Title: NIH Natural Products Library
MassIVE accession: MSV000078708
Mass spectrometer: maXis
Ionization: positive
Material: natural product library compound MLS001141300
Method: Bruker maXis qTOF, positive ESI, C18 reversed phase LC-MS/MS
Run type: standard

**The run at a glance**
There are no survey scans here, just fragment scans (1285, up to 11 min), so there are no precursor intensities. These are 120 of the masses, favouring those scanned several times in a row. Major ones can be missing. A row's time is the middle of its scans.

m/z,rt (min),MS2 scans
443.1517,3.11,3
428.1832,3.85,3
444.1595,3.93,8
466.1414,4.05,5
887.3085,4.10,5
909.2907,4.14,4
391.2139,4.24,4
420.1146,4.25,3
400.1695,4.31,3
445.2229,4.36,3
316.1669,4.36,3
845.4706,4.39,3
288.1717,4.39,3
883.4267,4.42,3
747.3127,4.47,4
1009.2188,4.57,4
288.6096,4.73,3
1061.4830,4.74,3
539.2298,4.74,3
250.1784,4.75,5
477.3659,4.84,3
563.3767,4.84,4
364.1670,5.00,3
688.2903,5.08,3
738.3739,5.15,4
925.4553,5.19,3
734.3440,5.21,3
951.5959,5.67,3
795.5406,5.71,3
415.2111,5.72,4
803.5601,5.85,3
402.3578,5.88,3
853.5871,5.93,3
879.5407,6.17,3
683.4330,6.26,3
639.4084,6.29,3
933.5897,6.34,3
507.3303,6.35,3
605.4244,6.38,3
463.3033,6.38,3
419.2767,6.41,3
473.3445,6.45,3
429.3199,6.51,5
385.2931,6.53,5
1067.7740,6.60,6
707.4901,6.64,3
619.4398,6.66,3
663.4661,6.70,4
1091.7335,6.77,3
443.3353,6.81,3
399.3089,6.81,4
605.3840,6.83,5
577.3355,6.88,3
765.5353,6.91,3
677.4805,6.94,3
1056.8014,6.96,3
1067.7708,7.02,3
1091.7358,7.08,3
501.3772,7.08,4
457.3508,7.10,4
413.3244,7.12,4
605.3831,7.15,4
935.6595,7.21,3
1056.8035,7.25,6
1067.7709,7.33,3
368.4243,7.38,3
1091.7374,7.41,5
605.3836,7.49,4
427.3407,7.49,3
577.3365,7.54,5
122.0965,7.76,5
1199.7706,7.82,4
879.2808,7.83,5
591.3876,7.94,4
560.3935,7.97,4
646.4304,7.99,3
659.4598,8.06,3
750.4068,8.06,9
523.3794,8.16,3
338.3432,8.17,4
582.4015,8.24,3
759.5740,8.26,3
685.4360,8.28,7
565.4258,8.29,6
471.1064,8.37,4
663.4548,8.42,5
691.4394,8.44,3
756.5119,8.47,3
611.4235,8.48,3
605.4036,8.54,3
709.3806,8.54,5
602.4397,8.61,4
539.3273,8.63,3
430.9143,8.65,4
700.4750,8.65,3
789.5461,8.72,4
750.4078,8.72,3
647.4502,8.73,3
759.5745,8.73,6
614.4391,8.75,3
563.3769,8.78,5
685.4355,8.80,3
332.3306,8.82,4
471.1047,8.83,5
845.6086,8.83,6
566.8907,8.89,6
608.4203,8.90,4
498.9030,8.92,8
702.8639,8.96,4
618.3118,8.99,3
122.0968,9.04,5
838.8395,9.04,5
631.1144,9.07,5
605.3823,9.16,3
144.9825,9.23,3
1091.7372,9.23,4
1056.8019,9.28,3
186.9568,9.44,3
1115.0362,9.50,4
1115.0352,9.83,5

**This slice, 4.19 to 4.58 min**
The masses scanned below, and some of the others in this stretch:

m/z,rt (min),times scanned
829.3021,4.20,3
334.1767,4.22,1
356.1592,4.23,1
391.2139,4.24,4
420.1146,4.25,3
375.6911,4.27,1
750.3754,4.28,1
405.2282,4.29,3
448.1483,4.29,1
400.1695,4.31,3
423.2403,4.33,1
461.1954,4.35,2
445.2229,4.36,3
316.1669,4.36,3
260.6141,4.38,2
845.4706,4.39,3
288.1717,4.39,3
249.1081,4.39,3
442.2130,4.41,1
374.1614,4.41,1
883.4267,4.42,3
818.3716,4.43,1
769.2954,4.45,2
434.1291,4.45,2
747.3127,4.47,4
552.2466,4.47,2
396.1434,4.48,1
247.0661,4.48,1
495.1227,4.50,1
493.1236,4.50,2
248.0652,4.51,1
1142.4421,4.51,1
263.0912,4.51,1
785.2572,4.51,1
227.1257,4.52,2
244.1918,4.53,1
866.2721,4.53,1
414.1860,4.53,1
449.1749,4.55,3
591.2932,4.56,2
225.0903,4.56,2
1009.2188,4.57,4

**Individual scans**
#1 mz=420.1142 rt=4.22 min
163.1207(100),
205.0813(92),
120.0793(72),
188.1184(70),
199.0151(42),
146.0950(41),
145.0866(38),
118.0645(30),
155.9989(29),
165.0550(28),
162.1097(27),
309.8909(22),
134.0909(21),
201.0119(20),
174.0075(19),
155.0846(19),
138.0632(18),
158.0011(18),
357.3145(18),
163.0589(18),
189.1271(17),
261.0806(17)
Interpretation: Tentative formulas, best first: C20H17F3N3O4+ 0.89. Assuming C20H17F3N3O4+: fragments: 146.0950 C10H12N+, 145.0866 C7H13O3+, 118.0645 C8H8N+.

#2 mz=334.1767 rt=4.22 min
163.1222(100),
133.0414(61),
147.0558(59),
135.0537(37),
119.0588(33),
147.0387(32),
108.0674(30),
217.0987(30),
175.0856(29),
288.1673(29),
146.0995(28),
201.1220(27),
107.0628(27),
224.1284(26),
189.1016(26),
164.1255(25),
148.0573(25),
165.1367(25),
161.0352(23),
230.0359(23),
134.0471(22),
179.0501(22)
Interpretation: Assigned ions: 163.1222 C10H15N2+, 147.0558 C8H7N2O+, 147.0387 C4H7N2O4+, 133.0414 C7H5N2O+. Tentative composition C17H24N3O4+. Confidence 0.58.
Ranked candidates for C17H23N3O4 [M+H]+:
- CC(C)C(NC(=O)N1c2ccccc2NC(=O)C1C(C)C)C(=O)O (0.20)
- not listed (0.80)

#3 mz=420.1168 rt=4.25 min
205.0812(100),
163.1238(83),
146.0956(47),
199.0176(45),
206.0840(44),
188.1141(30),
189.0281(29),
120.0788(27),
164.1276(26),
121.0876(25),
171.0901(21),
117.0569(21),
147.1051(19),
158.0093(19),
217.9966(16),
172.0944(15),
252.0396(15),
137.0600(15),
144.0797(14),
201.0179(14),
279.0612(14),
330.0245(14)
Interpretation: Tentative formulas, best first: C15H23N3O9P+ 0.08.

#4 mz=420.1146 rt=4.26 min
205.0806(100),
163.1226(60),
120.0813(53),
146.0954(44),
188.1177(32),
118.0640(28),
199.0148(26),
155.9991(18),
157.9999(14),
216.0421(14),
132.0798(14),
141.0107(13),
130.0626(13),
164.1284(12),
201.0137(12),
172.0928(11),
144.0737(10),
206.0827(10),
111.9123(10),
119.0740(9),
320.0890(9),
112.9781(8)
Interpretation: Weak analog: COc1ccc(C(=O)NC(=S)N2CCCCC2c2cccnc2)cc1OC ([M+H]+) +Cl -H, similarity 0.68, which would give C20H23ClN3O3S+.

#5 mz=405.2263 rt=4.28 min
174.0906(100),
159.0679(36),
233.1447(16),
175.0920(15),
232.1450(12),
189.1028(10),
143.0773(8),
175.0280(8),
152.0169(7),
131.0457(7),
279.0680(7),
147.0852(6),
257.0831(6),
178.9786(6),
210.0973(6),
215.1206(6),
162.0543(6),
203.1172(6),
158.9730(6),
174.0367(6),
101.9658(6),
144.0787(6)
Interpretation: Tentative composition C24H29N4O2+. Another ion of the same compound would help confirm this. Confidence 0.89.

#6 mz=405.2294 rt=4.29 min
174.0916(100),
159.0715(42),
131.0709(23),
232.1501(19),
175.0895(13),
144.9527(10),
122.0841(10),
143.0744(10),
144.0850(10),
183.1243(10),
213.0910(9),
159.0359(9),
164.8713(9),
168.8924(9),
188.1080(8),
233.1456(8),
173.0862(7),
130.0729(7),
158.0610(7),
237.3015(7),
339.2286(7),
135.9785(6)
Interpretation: Tentative composition C24H29N4O2+. Another ion of the same compound would help confirm this. Confidence 0.88.

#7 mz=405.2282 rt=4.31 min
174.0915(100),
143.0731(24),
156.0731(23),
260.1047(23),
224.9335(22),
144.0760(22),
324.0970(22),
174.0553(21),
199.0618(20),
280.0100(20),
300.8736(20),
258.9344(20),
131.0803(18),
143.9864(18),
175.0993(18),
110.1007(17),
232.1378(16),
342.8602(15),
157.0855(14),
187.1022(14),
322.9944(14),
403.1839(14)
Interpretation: Ion formula C24H29N4O2+; adduct and structure open. Another ion of the same compound would help confirm this. Confidence 0.94.

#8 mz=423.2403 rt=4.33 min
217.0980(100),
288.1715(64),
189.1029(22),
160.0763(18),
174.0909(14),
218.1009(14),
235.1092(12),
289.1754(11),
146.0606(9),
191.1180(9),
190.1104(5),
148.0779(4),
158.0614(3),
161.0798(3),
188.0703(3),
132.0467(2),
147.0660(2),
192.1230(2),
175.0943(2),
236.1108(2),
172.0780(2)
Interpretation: Peaks explained: 288.1715 C16H22N3O2+, 217.0980 C12H13N2O2+, 189.1029 C11H13N2O+. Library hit: Cc1cccc(NC(=O)C(NC(=O)N2CC3CC(C2)c2cccc(=O)n2C3)C(C)C)c1; C24H30N4O3; [M+H]+. The isomer Cc1ccc(NC(=O)C(NC(=O)N2CC3CC(C2)c2cccc(=O)n2C3)C(C)C)cc1 fits about as well. (Lupin alkaloids)

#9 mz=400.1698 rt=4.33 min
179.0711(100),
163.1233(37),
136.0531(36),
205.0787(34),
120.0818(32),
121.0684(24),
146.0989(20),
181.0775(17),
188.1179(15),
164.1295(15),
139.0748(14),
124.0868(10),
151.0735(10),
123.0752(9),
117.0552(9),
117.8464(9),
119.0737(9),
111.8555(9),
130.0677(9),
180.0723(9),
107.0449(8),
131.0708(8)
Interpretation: Assigned ions: 179.0711 C10H11O3+, 163.1233 C10H15N2+. Tentative composition C21H26N3O3S+. Confidence 0.59.

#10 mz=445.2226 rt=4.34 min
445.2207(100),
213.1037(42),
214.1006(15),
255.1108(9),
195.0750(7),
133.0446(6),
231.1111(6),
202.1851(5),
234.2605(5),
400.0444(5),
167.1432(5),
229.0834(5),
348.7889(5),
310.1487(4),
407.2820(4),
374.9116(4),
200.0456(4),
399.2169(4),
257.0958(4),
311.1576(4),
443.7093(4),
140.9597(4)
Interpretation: Elutes with scan 8, and together they fit one molecule, C24H30N4O3, as [M+H]+ there and [M+Na]+ here. The ion is then C24H30N4NaO3+.

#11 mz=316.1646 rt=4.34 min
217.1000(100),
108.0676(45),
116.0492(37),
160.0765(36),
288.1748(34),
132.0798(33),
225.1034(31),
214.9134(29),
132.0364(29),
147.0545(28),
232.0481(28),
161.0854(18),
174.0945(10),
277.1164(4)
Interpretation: Precursor loses C3H9NO2 to 225.1034. Peaks explained: 217.1000 C12H13N2O2+, 116.0492 C8H6N+, 108.0676 C3H10NO3+. Tentative composition C17H22N3O3+. Confidence 0.53.

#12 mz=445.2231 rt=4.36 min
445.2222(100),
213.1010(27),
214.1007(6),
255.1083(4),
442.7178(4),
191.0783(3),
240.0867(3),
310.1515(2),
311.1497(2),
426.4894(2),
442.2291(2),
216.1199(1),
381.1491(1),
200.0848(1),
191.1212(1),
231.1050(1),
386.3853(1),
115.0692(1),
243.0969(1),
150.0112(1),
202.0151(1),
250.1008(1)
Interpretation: Elutes with scan 8, and together they fit one molecule, C24H30N4O3, as [M+H]+ there and [M+Na]+ here. That would make the ion C24H30N4NaO3+.

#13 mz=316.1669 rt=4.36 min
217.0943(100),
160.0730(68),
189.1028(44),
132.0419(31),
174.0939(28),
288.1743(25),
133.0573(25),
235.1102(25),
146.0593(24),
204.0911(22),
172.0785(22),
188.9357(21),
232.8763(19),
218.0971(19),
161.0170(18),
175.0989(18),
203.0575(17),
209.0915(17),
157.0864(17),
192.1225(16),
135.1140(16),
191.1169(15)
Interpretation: Precursor loses CO to 288.1743.

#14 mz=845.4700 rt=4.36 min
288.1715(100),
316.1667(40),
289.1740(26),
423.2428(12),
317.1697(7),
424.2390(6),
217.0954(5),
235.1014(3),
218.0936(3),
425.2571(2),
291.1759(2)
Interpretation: Likely formula C24H30N4O3 ([2M+H]+, ion C48H61N8O6+). Another ion of the same compound would help confirm this. Confidence 0.79.

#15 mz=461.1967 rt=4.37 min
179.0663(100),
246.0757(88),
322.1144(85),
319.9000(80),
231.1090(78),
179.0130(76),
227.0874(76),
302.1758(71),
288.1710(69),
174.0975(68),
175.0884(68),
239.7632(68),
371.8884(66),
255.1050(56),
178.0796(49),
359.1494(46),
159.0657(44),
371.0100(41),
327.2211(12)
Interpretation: Comes out with scan 8, and together they fit one molecule, C24H30N4O3, as [M+H]+ there and [M+K]+ here. The ion is then C24H30KN4O3+.

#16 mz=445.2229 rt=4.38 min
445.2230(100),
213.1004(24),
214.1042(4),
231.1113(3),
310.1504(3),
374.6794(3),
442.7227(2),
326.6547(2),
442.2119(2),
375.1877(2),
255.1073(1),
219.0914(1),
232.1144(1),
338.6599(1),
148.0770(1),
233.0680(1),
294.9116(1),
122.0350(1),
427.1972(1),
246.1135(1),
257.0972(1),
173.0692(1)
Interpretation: Appears at about the same time as scan 8, and the two masses fit one molecule, C24H30N4O3, as [M+H]+ there and [M+Na]+ here. [M+Na]+ of C24H30N4O3; a weak lead is Cc1cccc(NC(=O)C(NC(=O)N2CC3CC(C2)c2cccc(=O)n2C3)C(C)C)c1 or something close to it. Another ion of the same compound would help confirm this. Confidence 0.53.

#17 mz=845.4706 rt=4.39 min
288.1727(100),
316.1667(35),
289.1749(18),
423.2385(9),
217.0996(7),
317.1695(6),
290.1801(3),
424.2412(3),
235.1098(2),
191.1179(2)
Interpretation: Tentative composition C48H61N8O6+. Another ion of the same compound would help confirm this. Confidence 0.60.

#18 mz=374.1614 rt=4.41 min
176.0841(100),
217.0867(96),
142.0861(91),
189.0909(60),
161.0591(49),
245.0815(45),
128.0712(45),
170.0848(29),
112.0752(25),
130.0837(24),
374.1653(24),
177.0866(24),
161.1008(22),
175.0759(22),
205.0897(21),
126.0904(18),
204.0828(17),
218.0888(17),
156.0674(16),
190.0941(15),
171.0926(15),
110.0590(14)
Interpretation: Fragments: 217.0867 C13H13O3+, 142.0861 C7H12NO2+. C20H23NO6, [M+H]+: Cc1cc(OCC(=O)N2CCC(C(=O)O)CC2)c2c(C)c(C)c(=O)oc2c1 or an isomer (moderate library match). Class: Phenylpropanoids and polyketides > Coumarins and derivatives.

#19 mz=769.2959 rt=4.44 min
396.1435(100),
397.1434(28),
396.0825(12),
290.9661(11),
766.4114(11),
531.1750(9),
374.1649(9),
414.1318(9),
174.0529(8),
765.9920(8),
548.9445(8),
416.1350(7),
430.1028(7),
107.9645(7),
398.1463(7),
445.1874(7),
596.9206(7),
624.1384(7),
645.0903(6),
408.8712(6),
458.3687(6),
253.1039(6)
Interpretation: Comes out with scan 18, and together they fit one molecule, C20H23NO6, as [M+H]+ there and [2M+Na]+ here. The ion is then C40H46N2NaO12+.

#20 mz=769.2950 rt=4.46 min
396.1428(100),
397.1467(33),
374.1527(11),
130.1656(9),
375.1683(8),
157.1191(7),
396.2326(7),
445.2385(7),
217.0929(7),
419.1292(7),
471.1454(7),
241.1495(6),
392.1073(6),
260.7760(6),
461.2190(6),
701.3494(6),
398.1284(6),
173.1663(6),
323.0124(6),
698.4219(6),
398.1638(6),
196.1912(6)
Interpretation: Elutes with scan 18, and together they fit one molecule, C20H23NO6, as [M+H]+ there and [2M+Na]+ here. So this ion is probably C40H46N2NaO12+.

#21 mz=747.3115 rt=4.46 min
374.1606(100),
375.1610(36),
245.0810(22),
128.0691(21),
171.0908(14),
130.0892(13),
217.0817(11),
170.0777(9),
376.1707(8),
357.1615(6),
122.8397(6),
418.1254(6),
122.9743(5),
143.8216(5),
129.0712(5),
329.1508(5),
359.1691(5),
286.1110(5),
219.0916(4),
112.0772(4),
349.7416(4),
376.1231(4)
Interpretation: Appears at about the same time as scan 18, and the two masses fit one molecule, C20H23NO6, as [M+H]+ there and [2M+H]+ here. So this ion is probably C40H47N2O12+.

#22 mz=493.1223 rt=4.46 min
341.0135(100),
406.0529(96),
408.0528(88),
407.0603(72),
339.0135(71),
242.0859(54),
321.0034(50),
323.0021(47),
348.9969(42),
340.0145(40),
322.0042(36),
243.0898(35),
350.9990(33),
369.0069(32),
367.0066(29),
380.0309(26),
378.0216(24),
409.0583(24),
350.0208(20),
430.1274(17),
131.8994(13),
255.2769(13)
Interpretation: Assigned product ions: 406.0529 C21H17BrN3O+, 339.0135 C17H12BrN2O+, 321.0034 C17H10BrN2+. [M+H]+ of C25H25BrN4O2; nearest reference O=C(NCCCN1CCOCC1)c1cc2c([nH]c3ccccc32)c(-c2cccc(Br)c2)n1, or a close isomer. (Alkaloids and derivatives / Harmala alkaloids)

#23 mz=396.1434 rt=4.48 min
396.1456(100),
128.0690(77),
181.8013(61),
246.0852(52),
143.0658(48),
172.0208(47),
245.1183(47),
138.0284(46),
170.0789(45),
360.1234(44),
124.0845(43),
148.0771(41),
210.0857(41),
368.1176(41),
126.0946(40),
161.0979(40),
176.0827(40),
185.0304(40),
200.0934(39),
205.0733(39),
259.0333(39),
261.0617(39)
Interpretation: Appears at about the same time as scan 18, and together they fit one molecule, C20H23NO6, as [M+H]+ there and [M+Na]+ here. So this ion is probably C20H23NNaO6+.

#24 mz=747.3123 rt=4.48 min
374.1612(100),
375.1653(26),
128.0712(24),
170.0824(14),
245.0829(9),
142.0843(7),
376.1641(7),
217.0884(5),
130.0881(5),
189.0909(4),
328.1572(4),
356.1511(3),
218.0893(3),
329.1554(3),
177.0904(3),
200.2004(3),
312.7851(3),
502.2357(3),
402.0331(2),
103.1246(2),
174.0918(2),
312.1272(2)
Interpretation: Comes out with scan 18, and the two masses fit one molecule, C20H23NO6, as [M+H]+ there and [2M+H]+ here. The ion is then C40H47N2O12+.

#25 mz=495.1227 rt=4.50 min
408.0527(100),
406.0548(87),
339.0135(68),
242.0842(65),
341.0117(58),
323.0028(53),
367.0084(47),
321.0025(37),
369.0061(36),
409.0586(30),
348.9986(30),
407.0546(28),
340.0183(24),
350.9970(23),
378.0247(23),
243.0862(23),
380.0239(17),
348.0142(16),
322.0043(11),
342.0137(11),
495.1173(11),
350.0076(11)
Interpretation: Tentative formulas, best first: C21H23N2O12+ 0.32.

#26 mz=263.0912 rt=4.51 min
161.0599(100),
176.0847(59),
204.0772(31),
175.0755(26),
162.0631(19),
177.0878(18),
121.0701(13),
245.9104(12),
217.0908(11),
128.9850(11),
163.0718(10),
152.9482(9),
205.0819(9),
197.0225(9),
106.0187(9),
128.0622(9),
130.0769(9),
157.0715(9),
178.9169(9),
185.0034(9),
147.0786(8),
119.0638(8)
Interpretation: Assigned ions: 175.0755 C11H11O2+, 161.0599 C10H9O2+. Likely formula C14H14O5 ([M+H]+, ion C14H15O5+). Confidence 0.88.
Ranked candidates for C14H14O5 [M+H]+:
- Cc1c(C)c2ccc(OCC(=O)O)c(C)c2oc1=O (0.38)
- 5-(3,4-dimethoxyphenyl)-2-methylfuran-3-carboxylic acid, COc1ccc(-c2cc(C(=O)O)c(C)o2)cc1OC (0.04)
- not listed (0.58)

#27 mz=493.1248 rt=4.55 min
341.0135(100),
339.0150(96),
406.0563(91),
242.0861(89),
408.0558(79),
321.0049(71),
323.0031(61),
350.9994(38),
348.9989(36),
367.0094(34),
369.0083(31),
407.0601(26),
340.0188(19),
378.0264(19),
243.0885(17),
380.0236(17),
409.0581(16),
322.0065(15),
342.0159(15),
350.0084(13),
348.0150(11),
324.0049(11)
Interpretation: Fragment formulas: 408.0558 C22H19BrNO2+, 406.0563 C21H17BrN3O+, 339.0150 C17H12BrN2O+. [M+H]+ of C25H25BrN4O2; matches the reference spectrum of O=C(NCCCN1CCOCC1)c1cc2c([nH]c3ccccc32)c(-c2cccc(Br)c2)n1. Compound class: Harmala alkaloids.

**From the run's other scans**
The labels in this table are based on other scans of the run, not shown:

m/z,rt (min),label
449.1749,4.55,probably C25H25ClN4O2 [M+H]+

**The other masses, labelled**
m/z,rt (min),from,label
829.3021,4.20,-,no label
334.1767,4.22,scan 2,tentatively C17H24N3O4+
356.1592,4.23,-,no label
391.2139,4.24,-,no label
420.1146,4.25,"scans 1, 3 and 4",no label
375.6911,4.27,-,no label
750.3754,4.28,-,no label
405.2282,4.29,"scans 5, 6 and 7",tentatively C24H29N4O2+
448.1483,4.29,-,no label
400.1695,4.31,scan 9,tentatively C21H26N3O3S+
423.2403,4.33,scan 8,"putatively Cc1cccc(NC(=O)C(NC(=O)N2CC3CC(C2)c2cccc(=O)n2C3)C(C)C)c1 or an isomer, C24H30N4O3 [M+H]+"
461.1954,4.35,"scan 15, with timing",probably [M+K]+ of the molecule that gives 423.2403 (C24H30N4O3)
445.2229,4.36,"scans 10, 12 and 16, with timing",probably [M+Na]+ of the molecule that gives 423.2403 (C24H30N4O3)
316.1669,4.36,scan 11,tentatively C17H22N3O3+
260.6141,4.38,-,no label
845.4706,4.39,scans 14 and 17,probably C24H30N4O3 [2M+H]+
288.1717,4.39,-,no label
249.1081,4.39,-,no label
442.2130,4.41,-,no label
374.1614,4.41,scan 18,"tentatively Cc1cc(OCC(=O)N2CCC(C(=O)O)CC2)c2c(C)c(C)c(=O)oc2c1 or an isomer, C20H23NO6 [M+H]+"
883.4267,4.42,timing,probably [2M+K]+ of the molecule that gives 845.4706 (C24H30N4O3)
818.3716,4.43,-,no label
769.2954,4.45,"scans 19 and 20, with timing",probably [2M+Na]+ of the molecule that gives 374.1614 (C20H23NO6)
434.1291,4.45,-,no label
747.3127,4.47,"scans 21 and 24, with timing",probably [2M+H]+ of the molecule that gives 374.1614 (C20H23NO6)
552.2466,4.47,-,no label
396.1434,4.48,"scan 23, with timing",probably [M+Na]+ of the molecule that gives 374.1614 (C20H23NO6)
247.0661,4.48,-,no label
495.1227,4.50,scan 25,no label
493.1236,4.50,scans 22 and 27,"putatively O=C(NCCCN1CCOCC1)c1cc2c([nH]c3ccccc32)c(-c2cccc(Br)c2)n1, C25H25BrN4O2 [M+H]+"
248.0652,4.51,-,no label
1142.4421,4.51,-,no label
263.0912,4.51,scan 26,probably C14H14O5 [M+H]+
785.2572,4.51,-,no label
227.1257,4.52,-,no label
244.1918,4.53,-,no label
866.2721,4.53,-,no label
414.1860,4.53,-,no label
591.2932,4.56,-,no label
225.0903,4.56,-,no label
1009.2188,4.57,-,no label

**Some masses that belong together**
- At 4.33 min, 3 masses probably come from one molecule, putatively Cc1cccc(NC(=O)C(NC(=O)N2CC3CC(C2)c2cccc(=O)n2C3)C(C)C)c1 or an isomer (C24H30N4O3): 423.2403 [M+H]+, 445.2229 [M+Na]+ and 461.1954 [M+K]+.
- At 4.39 min, 2 masses probably come from one molecule, C24H30N4O3: 845.4706 [2M+H]+ and 883.4267 [2M+K]+.
- At 4.41 min, 4 masses probably come from one molecule, tentatively Cc1cc(OCC(=O)N2CCC(C(=O)O)CC2)c2c(C)c(C)c(=O)oc2c1 or an isomer (C20H23NO6): 374.1614 [M+H]+, 396.1434 [M+Na]+, 747.3127 [2M+H]+ and 769.2954 [2M+Na]+.